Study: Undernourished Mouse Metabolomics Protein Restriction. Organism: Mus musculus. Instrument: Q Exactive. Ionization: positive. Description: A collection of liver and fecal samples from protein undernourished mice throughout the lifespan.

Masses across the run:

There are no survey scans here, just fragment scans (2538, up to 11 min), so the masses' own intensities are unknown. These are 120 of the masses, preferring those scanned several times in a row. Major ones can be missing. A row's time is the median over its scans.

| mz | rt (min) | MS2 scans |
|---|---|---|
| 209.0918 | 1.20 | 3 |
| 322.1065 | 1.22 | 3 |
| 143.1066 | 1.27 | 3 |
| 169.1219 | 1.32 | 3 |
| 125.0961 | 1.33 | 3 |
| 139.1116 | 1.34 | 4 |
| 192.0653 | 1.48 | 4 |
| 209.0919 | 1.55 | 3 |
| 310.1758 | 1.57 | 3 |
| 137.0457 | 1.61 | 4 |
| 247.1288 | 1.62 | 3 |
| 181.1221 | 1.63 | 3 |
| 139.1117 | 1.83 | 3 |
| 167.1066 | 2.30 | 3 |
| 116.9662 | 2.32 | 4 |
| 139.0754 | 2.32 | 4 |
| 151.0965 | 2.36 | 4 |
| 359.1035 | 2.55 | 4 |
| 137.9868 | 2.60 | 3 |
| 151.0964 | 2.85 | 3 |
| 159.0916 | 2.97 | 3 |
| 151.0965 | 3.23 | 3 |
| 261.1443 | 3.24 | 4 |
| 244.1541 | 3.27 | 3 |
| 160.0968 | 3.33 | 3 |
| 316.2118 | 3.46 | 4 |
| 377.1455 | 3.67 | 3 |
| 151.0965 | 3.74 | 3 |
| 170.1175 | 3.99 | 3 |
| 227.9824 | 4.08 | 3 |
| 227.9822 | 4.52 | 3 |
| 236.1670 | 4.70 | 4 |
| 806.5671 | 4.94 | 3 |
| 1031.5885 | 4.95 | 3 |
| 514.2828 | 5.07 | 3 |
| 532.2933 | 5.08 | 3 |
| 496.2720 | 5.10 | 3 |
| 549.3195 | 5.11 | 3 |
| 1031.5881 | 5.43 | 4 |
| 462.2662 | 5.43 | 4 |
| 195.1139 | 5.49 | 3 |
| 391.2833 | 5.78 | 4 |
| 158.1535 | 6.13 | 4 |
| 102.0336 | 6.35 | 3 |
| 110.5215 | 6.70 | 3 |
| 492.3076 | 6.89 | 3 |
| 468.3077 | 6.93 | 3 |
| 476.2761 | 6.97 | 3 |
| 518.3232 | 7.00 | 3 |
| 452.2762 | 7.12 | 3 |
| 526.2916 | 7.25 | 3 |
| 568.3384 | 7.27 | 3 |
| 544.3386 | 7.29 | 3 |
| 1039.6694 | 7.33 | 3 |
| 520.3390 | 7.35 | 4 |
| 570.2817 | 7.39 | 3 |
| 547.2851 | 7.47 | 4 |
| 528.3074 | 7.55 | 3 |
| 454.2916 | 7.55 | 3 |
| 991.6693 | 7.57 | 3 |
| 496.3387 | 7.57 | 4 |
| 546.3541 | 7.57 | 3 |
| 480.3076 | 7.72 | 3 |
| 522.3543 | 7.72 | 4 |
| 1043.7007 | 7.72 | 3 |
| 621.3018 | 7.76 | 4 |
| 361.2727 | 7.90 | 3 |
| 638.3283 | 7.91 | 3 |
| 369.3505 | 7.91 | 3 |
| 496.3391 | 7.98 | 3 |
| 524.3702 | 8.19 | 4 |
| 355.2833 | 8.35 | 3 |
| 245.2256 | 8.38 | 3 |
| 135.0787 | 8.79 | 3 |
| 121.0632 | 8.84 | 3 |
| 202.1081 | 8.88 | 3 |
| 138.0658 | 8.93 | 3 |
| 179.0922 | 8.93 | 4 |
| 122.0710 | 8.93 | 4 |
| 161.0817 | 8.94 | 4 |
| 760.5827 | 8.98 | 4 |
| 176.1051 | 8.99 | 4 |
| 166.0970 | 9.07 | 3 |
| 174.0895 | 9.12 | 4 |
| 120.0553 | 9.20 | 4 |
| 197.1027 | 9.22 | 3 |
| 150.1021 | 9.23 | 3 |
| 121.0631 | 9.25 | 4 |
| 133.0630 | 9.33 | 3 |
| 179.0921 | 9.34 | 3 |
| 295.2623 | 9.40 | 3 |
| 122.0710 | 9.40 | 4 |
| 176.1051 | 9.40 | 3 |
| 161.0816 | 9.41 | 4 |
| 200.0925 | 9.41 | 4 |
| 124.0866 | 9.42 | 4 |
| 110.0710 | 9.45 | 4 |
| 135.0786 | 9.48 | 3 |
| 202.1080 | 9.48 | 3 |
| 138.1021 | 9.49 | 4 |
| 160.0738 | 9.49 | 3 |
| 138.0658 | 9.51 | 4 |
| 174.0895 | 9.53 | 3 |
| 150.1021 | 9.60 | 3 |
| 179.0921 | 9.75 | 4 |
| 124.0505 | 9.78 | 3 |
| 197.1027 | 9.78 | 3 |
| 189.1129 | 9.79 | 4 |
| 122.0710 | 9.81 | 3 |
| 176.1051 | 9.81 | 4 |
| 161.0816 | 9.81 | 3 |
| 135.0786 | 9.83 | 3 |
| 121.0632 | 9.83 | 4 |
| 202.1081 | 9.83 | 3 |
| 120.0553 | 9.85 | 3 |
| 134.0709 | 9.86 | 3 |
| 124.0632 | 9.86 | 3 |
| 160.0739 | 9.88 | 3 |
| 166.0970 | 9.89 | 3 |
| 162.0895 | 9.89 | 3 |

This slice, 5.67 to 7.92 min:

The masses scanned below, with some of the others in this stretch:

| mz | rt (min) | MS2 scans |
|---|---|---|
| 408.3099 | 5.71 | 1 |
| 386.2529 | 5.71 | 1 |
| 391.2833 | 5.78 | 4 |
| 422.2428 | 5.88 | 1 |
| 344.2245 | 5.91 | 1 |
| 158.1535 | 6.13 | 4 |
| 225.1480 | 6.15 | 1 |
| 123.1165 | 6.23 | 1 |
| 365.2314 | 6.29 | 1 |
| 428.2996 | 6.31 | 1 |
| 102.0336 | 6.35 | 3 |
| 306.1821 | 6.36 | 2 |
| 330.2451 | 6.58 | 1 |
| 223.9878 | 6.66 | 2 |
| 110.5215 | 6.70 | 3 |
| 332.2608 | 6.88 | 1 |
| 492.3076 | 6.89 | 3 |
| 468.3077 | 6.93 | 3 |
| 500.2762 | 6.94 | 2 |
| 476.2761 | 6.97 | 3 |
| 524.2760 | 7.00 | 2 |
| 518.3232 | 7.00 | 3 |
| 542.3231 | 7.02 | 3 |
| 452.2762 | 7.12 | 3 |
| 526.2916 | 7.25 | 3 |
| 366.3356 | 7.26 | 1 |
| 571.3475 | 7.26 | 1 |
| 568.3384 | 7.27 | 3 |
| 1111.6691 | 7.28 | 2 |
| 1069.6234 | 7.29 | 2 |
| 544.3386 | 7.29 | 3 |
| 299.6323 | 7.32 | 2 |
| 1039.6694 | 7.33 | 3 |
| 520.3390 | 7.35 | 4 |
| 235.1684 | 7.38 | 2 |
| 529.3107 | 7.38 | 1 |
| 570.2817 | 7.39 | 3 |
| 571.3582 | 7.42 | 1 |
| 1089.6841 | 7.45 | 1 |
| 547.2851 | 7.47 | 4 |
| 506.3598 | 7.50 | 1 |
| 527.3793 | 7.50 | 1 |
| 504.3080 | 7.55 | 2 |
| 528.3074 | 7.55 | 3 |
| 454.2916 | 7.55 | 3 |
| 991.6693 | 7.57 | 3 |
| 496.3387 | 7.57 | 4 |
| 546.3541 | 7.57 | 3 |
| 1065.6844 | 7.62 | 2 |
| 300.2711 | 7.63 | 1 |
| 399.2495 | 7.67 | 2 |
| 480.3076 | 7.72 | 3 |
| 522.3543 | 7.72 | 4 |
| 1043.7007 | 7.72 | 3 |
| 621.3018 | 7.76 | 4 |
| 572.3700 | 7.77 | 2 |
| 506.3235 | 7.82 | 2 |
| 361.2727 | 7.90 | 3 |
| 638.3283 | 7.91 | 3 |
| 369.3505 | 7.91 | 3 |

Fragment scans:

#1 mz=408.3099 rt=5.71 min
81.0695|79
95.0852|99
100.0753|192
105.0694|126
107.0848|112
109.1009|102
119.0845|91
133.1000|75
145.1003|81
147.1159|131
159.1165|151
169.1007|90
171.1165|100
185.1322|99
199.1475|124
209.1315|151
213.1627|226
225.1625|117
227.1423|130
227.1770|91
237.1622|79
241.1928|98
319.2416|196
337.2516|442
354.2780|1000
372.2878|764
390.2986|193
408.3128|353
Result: Level 3: related to the [M+H]+ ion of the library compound, CC(CCC(=O)OCCN)C1CCC2C3C(O)CC4CC(O)CCC4(C)C3CC(O)C12C, with -C2H4O (-44.0262 Da). That gives C24H41NO4 ([M+H]+). The link is tentative.
Annotated peaks:
- 95.0852 C7H11+
- 100.0753 C5H10NO+
- 105.0694 C8H9+
- 107.0848 C8H11+
- 109.1009 C8H13+
- 119.0845 C9H11+
- 133.1000 C10H13+
- 147.1159 C11H15+
- 159.1165 C12H15+
- 171.1165 C13H15+
- 185.1322 C14H17+
- 199.1475 C15H19+
- 209.1315 C16H17+
- 213.1627 C16H21+
- 319.2416 C24H31+
- 337.2516 C24H33O+
- 354.2780 C24H36NO+
- 372.2878 C24H38NO2+
- 390.2986 C24H40NO3+
- 408.3128 precursor

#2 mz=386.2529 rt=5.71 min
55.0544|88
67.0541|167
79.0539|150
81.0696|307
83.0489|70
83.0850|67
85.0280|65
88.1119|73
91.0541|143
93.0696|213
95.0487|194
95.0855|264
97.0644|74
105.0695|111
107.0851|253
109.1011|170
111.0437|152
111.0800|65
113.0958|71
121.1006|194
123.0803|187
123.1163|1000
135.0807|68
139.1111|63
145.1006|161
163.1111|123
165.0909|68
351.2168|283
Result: C20H36NO6+; most likely C20H32O6 as [M+NH4]+. No structure assigned. (p = 0.97).
Annotated peaks:
- 55.0544 C4H7+
- 67.0541 C5H7+
- 79.0539 C6H7+
- 81.0696 C6H9+
- 83.0489 C5H7O+
- 83.0850 C6H11+
- 85.0280 C4H5O2+
- 91.0541 C7H7+
- 93.0696 C7H9+
- 95.0487 C6H7O+
- 95.0855 C7H11+
- 97.0644 C6H9O+
- 105.0695 C8H9+
- 107.0851 C8H11+
- 109.1011 C8H13+
- 111.0437 C6H7O2+
- 111.0800 C7H11O+
- 113.0958 C7H13O+
- 121.1006 C9H13+
- 123.0803 C8H11O+
- 123.1163 C9H15+
- 135.0807 C9H11O+
- 139.1111 C9H15O+
- 145.1006 C11H13+
- 163.1111 C11H15O+
- 165.0909 C10H13O2+

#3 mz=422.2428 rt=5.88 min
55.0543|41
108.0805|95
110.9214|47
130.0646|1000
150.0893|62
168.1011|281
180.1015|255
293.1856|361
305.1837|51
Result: C25H32N3O3+; most likely C25H31N3O3 as [M+H]+. No structure assigned. (p = 0.89).
Annotated peaks:
- 55.0543 C4H7+
- 108.0805 C7H10N+
- 130.0646 C9H8N+
- 168.1011 C9H14NO2+
- 180.1015 C10H14NO2+
- 293.1856 C16H25N2O3+
- 305.1837 C17H25N2O3+

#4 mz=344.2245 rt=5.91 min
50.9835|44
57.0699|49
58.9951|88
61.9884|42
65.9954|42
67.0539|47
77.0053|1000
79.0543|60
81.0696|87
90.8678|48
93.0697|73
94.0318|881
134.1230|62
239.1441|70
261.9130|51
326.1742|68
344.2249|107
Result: Ion formula C18H34NO3S+; adduct and structure open. (p = 0.93).
Annotated peaks:
- 57.0699 C4H9+
- 58.9951 C2H3S+
- 67.0539 C5H7+
- 77.0053 C2H5OS+
- 79.0543 C6H7+
- 81.0696 C6H9+
- 93.0697 C7H9+
- 94.0318 C2H8NOS+
- 344.2249 precursor

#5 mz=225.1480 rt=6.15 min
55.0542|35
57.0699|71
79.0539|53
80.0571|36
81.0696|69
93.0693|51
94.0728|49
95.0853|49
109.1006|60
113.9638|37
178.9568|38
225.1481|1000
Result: Ion formula C13H21O3+; adduct and structure open. (p = 0.98).
Annotated peaks:
- 55.0542 C4H7+
- 57.0699 C4H9+
- 79.0539 C6H7+
- 81.0696 C6H9+
- 93.0693 C7H9+
- 95.0853 C7H11+
- 109.1006 C8H13+
- 225.1481 precursor
Ranked candidates for C13H20O3 [M+H]+:
- 0.11 CC(=O)OCC1OC12C1CCC(C1)C2(C)C
- 0.07 C=C(C)C1CC=C(C)C(OC(=O)OCC)C1
- 0.03 CC12CCC(O)C(C)(C)C13C=CC(C2)OO3
- 0.79 none of these

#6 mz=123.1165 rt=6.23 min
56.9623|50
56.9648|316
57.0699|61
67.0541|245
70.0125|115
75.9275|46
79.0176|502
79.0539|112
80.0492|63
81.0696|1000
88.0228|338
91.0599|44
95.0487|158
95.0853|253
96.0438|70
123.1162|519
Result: Ion formula C9H15+; adduct and structure open. (p = 1.00).
Annotated peaks:
- 57.0699 C4H9+
- 67.0541 C5H7+
- 79.0539 C6H7+
- 81.0696 C6H9+
- 95.0853 C7H11+
- 123.1162 precursor

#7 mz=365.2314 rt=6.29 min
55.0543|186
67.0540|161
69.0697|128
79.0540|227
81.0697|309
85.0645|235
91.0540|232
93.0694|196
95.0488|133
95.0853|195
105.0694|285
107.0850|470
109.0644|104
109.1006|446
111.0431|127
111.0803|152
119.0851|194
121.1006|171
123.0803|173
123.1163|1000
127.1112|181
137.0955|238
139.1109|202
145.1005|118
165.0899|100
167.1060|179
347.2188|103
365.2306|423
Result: Ion formula C21H33O5+; adduct and structure open. (p = 0.99).
Annotated peaks:
- 55.0543 C4H7+
- 67.0540 C5H7+
- 69.0697 C5H9+
- 79.0540 C6H7+
- 81.0697 C6H9+
- 85.0645 C5H9O+
- 91.0540 C7H7+
- 93.0694 C7H9+
- 95.0488 C6H7O+
- 95.0853 C7H11+
- 105.0694 C8H9+
- 107.0850 C8H11+
- 109.0644 C7H9O+
- 109.1006 C8H13+
- 111.0431 C6H7O2+
- 111.0803 C7H11O+
- 119.0851 C9H11+
- 121.1006 C9H13+
- 123.0803 C8H11O+
- 123.1163 C9H15+
- 127.1112 C8H15O+
- 137.0955 C9H13O+
- 139.1109 C9H15O+
- 145.1005 C11H13+
- 165.0899 C10H13O2+
- 167.1060 C10H15O2+
- 365.2306 precursor

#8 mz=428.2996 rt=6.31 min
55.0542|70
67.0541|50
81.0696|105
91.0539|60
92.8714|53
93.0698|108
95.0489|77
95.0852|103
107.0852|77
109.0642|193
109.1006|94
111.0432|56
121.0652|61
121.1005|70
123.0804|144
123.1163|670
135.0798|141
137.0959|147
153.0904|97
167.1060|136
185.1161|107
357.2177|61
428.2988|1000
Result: Ion formula C23H42NO6+; adduct and structure open. (p = 0.99).
Annotated peaks:
- 55.0542 C4H7+
- 67.0541 C5H7+
- 81.0696 C6H9+
- 91.0539 C7H7+
- 93.0698 C7H9+
- 95.0489 C6H7O+
- 95.0852 C7H11+
- 107.0852 C8H11+
- 109.0642 C7H9O+
- 109.1006 C8H13+
- 111.0432 C6H7O2+
- 121.0652 C8H9O+
- 121.1005 C9H13+
- 123.0804 C8H11O+
- 123.1163 C9H15+
- 135.0798 C9H11O+
- 137.0959 C9H13O+
- 153.0904 C9H13O2+
- 167.1060 C10H15O2+
- 185.1161 C10H17O3+
- 428.2988 precursor

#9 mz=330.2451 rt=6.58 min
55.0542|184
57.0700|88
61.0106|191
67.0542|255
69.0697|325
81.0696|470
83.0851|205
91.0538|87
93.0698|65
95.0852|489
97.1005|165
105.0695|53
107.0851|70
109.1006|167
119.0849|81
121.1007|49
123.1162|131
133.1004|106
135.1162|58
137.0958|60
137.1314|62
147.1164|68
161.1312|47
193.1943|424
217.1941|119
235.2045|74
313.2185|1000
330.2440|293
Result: Level 4: C18H35NO2S | [M+H]+.
Annotated peaks:
- 55.0542 C4H7+
- 57.0700 C4H9+
- 61.0106 C2H5S+
- 67.0542 C5H7+
- 69.0697 C5H9+
- 81.0696 C6H9+
- 83.0851 C6H11+
- 91.0538 C7H7+
- 93.0698 C7H9+
- 95.0852 C7H11+
- 97.1005 C7H13+
- 105.0695 C8H9+
- 107.0851 C8H11+
- 109.1006 C8H13+
- 119.0849 C9H11+
- 121.1007 C9H13+
- 123.1162 C9H15+
- 133.1004 C10H13+
- 135.1162 C10H15+
- 137.0958 C9H13O+
- 137.1314 C10H17+
- 147.1164 C11H15+
- 161.1312 C12H17+
- 193.1943 C14H25+
- 217.1941 C16H25+
- 235.2045 C16H27O+
- 313.2185 C18H33O2S+
- 330.2440 precursor

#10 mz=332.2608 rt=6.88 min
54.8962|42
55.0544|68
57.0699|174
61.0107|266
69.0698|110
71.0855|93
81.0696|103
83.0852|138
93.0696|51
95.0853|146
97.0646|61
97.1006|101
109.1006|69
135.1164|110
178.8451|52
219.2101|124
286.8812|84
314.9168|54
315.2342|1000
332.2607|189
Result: Formula C18H37NO2S ([M+H]+), rings plus double bonds: 1. No structure assigned.
Annotated peaks:
- 55.0544 C4H7+
- 57.0699 C4H9+
- 61.0107 C2H5S+
- 69.0698 C5H9+
- 71.0855 C5H11+
- 81.0696 C6H9+
- 83.0852 C6H11+
- 93.0696 C7H9+
- 95.0853 C7H11+
- 97.0646 C6H9O+
- 97.1006 C7H13+
- 109.1006 C8H13+
- 135.1164 C10H15+
- 219.2101 C16H27+
- 315.2342 C18H35O2S+
- 332.2607 precursor

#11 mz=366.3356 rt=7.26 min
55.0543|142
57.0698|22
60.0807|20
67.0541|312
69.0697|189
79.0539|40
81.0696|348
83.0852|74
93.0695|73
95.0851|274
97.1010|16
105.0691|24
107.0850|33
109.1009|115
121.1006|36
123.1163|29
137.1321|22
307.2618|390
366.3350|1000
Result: Ion formula C23H44NO2+; adduct and structure open. (p = 1.00).
Annotated peaks:
- 55.0543 C4H7+
- 57.0698 C4H9+
- 60.0807 C3H10N+
- 67.0541 C5H7+
- 69.0697 C5H9+
- 79.0539 C6H7+
- 81.0696 C6H9+
- 83.0852 C6H11+
- 93.0695 C7H9+
- 95.0851 C7H11+
- 97.1010 C7H13+
- 105.0691 C8H9+
- 107.0850 C8H11+
- 109.1009 C8H13+
- 121.1006 C9H13+
- 123.1163 C9H15+
- 137.1321 C10H17+
- 307.2618 C20H35O2+
- 366.3350 precursor

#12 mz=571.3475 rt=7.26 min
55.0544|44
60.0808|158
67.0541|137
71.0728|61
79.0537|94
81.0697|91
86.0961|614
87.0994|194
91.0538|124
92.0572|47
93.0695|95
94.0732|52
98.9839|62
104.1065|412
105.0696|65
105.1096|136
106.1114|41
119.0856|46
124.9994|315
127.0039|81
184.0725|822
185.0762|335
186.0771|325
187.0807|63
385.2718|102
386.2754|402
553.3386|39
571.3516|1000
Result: Fragments with one fitting formula: 119.0856 C9H11+, 105.0696 C8H9+, 104.1065 C5H14NO+, 93.0695 C7H9+, 91.0538 C7H7+, 86.0961 C5H12N+, 81.0697 C6H9+, 79.0537 C6H7+, 67.0541 C5H7+, 60.0808 C3H10N+, 55.0544 C4H7+.

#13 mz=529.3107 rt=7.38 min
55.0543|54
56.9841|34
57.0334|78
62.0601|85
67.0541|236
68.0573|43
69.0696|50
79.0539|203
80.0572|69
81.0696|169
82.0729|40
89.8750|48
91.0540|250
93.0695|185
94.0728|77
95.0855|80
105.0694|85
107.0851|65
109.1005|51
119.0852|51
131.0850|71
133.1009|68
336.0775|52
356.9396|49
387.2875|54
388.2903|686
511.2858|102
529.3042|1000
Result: Ion formula C27H47NO7P+; adduct and structure open. What was isolated is the M+1 isotope of that ion. (p = 0.95)

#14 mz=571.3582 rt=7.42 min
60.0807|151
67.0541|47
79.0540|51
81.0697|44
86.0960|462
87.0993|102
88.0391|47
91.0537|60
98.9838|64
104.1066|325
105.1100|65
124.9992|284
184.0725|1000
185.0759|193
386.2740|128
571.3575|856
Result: Tentatively the lipid LPC 22:5 (C30H52NO7P, [M+H]+). What was isolated is the M+1 isotope of that ion. (p = 0.69)

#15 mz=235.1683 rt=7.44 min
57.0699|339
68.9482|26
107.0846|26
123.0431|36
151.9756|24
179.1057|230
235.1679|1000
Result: [M+H]+ of C15H22O2, probably 3,5-Ditert-butyl-4-hydroxybenzaldehyde, CC(C)(C)c1cc(C=O)cc(C(C)(C)C)c1O. (p = 0.88).
Annotated peaks:
- 57.0699 C4H9+ (piece *C(C)(C)C)
- 107.0846 C8H11+
- 123.0431 C7H7O2+
- 179.1057 C11H15O2+ (piece *c1cc(C=O)cc(C(C)(C)C)c1O)
- 235.1679 precursor
Ranked candidates for C15H22O2 [M+H]+:
- 0.88 3,5-Ditert-butyl-4-hydroxybenzaldehyde, CC(C)(C)c1cc(C=O)cc(C(C)(C)C)c1O
- 0.06 3,5-Di-tert-butylsalicylaldehyde, CC(C)(C)c1cc(C=O)c(O)c(C(C)(C)C)c1
- 0.06 none of these

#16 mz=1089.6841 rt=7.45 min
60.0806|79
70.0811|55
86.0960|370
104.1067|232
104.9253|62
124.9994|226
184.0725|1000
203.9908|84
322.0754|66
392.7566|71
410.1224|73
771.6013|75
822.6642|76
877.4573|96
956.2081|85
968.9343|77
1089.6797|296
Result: Fragments with one fitting formula: 104.1067 C5H14NO+, 86.0960 C5H12N+, 60.0806 C3H10N+.

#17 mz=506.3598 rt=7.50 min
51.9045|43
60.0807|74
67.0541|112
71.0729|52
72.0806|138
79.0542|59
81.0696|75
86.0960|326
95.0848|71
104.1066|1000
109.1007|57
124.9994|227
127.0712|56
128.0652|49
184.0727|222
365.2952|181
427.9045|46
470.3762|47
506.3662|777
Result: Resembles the [M+H]+ spectrum of LPC O-18:0 (m/z 510.3918); the precursor differs by -H4. Ion C26H53NO6P+, neutral C26H52NO6P. The link is tentative.
Annotated peaks:
- 60.0807 C3H10N+
- 67.0541 C5H7+
- 81.0696 C6H9+
- 86.0960 C5H12N+
- 104.1066 C5H14NO+
- 124.9994 C2H6O4P+
- 184.0727 C5H15NO4P+

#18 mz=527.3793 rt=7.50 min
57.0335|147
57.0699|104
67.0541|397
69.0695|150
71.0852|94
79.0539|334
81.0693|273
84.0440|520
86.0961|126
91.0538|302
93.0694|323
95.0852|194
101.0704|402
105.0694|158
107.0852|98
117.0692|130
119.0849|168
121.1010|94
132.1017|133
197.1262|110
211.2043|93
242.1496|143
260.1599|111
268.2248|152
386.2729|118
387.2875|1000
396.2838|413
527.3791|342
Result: Ranked ion formulas (unconfirmed): C27H51N4O6+ 0.78. Assuming C27H51N4O6+: fragments: 396.2838 C21H38N3O4+, 387.2875 C25H39O3+, 260.1599 C11H22N3O4+, 242.1496 C11H20N3O3+, 211.2043 C14H27O+, 132.1017 C6H14NO2+, 121.1010 C9H13+, 119.0849 C9H11+, 117.0692 C9H9+, 107.0852 C8H11+, 105.0694 C8H9+, 101.0704 C4H9N2O+, 95.0852 C7H11+, 93.0694 C7H9+, 91.0538 C7H7+, 86.0961 C5H12N+, 84.0440 C4H6NO+, 81.0693 C6H9+, 79.0539 C6H7+, 71.0852 C5H11+, 69.0695 C5H9+, 67.0541 C5H7+, 57.0699 C4H9+, 57.0335 C3H5O+.

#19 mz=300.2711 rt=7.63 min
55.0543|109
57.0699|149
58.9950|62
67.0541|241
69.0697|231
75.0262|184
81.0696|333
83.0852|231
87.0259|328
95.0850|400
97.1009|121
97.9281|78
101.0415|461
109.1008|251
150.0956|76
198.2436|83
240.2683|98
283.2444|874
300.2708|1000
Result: C18H38NS+; most likely C18H37NS as [M+H]+. No structure assigned. (p = 0.86).
Annotated peaks:
- 55.0543 C4H7+
- 57.0699 C4H9+
- 58.9950 C2H3S+
- 67.0541 C5H7+
- 69.0697 C5H9+
- 75.0262 C3H7S+
- 81.0696 C6H9+
- 83.0852 C6H11+
- 87.0259 C4H7S+
- 95.0850 C7H11+
- 97.1009 C7H13+
- 101.0415 C5H9S+
- 109.1008 C8H13+
- 240.2683 C16H34N+
- 283.2444 C18H35S+
- 300.2708 precursor

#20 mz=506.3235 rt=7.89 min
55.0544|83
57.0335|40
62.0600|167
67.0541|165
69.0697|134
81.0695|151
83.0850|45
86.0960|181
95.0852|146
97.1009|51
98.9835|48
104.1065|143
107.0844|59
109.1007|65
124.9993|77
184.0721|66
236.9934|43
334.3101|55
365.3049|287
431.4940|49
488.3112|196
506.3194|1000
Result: Ion formula C25H49NO7P+; adduct and structure open. (p = 1.00). Likely class: Glycerophospholipids.
Annotated peaks:
- 55.0544 C4H7+
- 57.0335 C3H5O+
- 62.0600 C2H8NO+
- 67.0541 C5H7+
- 69.0697 C5H9+
- 81.0695 C6H9+
- 83.0850 C6H11+
- 86.0960 C5H12N+
- 95.0852 C7H11+
- 97.1009 C7H13+
- 98.9835 H4O4P+
- 104.1065 C5H14NO+
- 107.0844 C8H11+
- 109.1007 C8H13+
- 124.9993 C2H6O4P+
- 184.0721 C5H15NO4P+
- 334.3101 C22H40NO+
- 365.3049 C23H41O3+
- 488.3112 C25H47NO6P+
- 506.3194 precursor

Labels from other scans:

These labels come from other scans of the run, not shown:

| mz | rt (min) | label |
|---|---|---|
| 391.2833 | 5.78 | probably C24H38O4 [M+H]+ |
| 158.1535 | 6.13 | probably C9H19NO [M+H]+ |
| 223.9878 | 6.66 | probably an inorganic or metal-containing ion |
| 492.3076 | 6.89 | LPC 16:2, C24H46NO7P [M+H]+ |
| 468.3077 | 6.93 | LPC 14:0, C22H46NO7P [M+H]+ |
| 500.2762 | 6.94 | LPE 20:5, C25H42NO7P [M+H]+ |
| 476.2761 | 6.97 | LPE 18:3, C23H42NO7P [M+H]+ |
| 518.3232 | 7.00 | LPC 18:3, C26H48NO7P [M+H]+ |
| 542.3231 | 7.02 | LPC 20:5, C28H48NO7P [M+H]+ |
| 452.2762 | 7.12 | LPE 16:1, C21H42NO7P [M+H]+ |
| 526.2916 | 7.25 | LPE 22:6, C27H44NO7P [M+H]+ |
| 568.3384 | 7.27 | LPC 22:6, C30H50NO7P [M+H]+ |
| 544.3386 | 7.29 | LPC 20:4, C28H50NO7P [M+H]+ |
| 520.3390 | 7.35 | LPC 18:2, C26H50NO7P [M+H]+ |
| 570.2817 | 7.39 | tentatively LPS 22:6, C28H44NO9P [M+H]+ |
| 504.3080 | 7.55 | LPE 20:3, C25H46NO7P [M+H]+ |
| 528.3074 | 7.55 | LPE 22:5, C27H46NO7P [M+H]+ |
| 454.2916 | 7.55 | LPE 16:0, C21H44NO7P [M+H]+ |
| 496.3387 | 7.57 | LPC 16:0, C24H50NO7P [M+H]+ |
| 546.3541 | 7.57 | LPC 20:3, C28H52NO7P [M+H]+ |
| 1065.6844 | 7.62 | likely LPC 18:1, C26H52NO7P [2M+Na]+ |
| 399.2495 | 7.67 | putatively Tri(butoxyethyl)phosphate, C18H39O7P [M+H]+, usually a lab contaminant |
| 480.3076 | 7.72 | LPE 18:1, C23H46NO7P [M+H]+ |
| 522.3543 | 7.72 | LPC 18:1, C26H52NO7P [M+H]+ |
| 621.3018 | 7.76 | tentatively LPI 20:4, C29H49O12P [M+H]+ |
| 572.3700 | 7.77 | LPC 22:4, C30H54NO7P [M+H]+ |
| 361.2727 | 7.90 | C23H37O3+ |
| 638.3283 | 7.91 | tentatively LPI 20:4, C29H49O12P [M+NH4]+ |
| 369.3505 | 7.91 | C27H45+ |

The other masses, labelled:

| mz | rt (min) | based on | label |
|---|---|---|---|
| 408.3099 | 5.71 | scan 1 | probably C24H41NO4 [M+H]+ |
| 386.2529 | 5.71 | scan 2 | probably C20H32O6 [M+NH4]+ |
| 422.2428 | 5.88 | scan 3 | probably C25H31N3O3 [M+H]+ |
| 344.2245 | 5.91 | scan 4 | C18H34NO3S+ |
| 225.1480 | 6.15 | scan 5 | C13H21O3+ |
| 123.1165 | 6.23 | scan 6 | C9H15+ |
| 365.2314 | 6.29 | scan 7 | C21H33O5+ |
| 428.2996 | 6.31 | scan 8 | C23H42NO6+ |
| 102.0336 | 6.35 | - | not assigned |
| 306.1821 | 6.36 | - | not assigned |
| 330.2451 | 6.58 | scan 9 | probably C18H35NO2S [M+H]+ |
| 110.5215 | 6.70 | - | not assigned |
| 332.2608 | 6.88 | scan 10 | probably C18H37NO2S [M+H]+ |
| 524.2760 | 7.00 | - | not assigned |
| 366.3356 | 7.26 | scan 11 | C23H44NO2+ |
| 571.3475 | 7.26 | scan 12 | not assigned |
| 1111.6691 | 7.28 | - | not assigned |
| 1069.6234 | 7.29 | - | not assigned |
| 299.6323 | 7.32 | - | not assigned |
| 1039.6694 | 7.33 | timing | probably [2M+H]+ of the molecule that gives 520.3390 (LPC 18:2) |
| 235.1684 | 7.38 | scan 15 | likely 3,5-Ditert-butyl-4-hydroxybenzaldehyde, C15H22O2 [M+H]+, usually a lab contaminant |
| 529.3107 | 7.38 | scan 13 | perhaps an isotope peak of C27H47NO7P+ |
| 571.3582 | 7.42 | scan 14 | perhaps an isotope peak of C30H53NO7P+ |
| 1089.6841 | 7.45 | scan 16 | not assigned |
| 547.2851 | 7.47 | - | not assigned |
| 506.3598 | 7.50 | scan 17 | probably C26H52NO6P [M+H]+ |
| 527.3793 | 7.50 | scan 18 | not assigned |
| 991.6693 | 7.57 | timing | probably [2M+H]+ of the molecule that gives 496.3387 (LPC 16:0) |
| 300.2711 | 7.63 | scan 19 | probably C18H37NS [M+H]+ |
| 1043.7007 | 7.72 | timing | probably [2M+H]+ of the molecule that gives 522.3543 (LPC 18:1) |
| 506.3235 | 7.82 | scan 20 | C25H49NO7P+ |

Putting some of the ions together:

- At 7.35 min, 2 masses probably come from one molecule, LPC 18:2 (C26H50NO7P): 520.3390 [M+H]+ and 1039.6694 [2M+H]+.
- At 7.57 min, 2 masses probably come from one molecule, LPC 16:0 (C24H50NO7P): 496.3387 [M+H]+ and 991.6693 [2M+H]+.
- At 7.72 min, 2 masses probably come from one molecule, LPC 18:1 (C26H52NO7P): 522.3543 [M+H]+ and 1043.7007 [2M+H]+.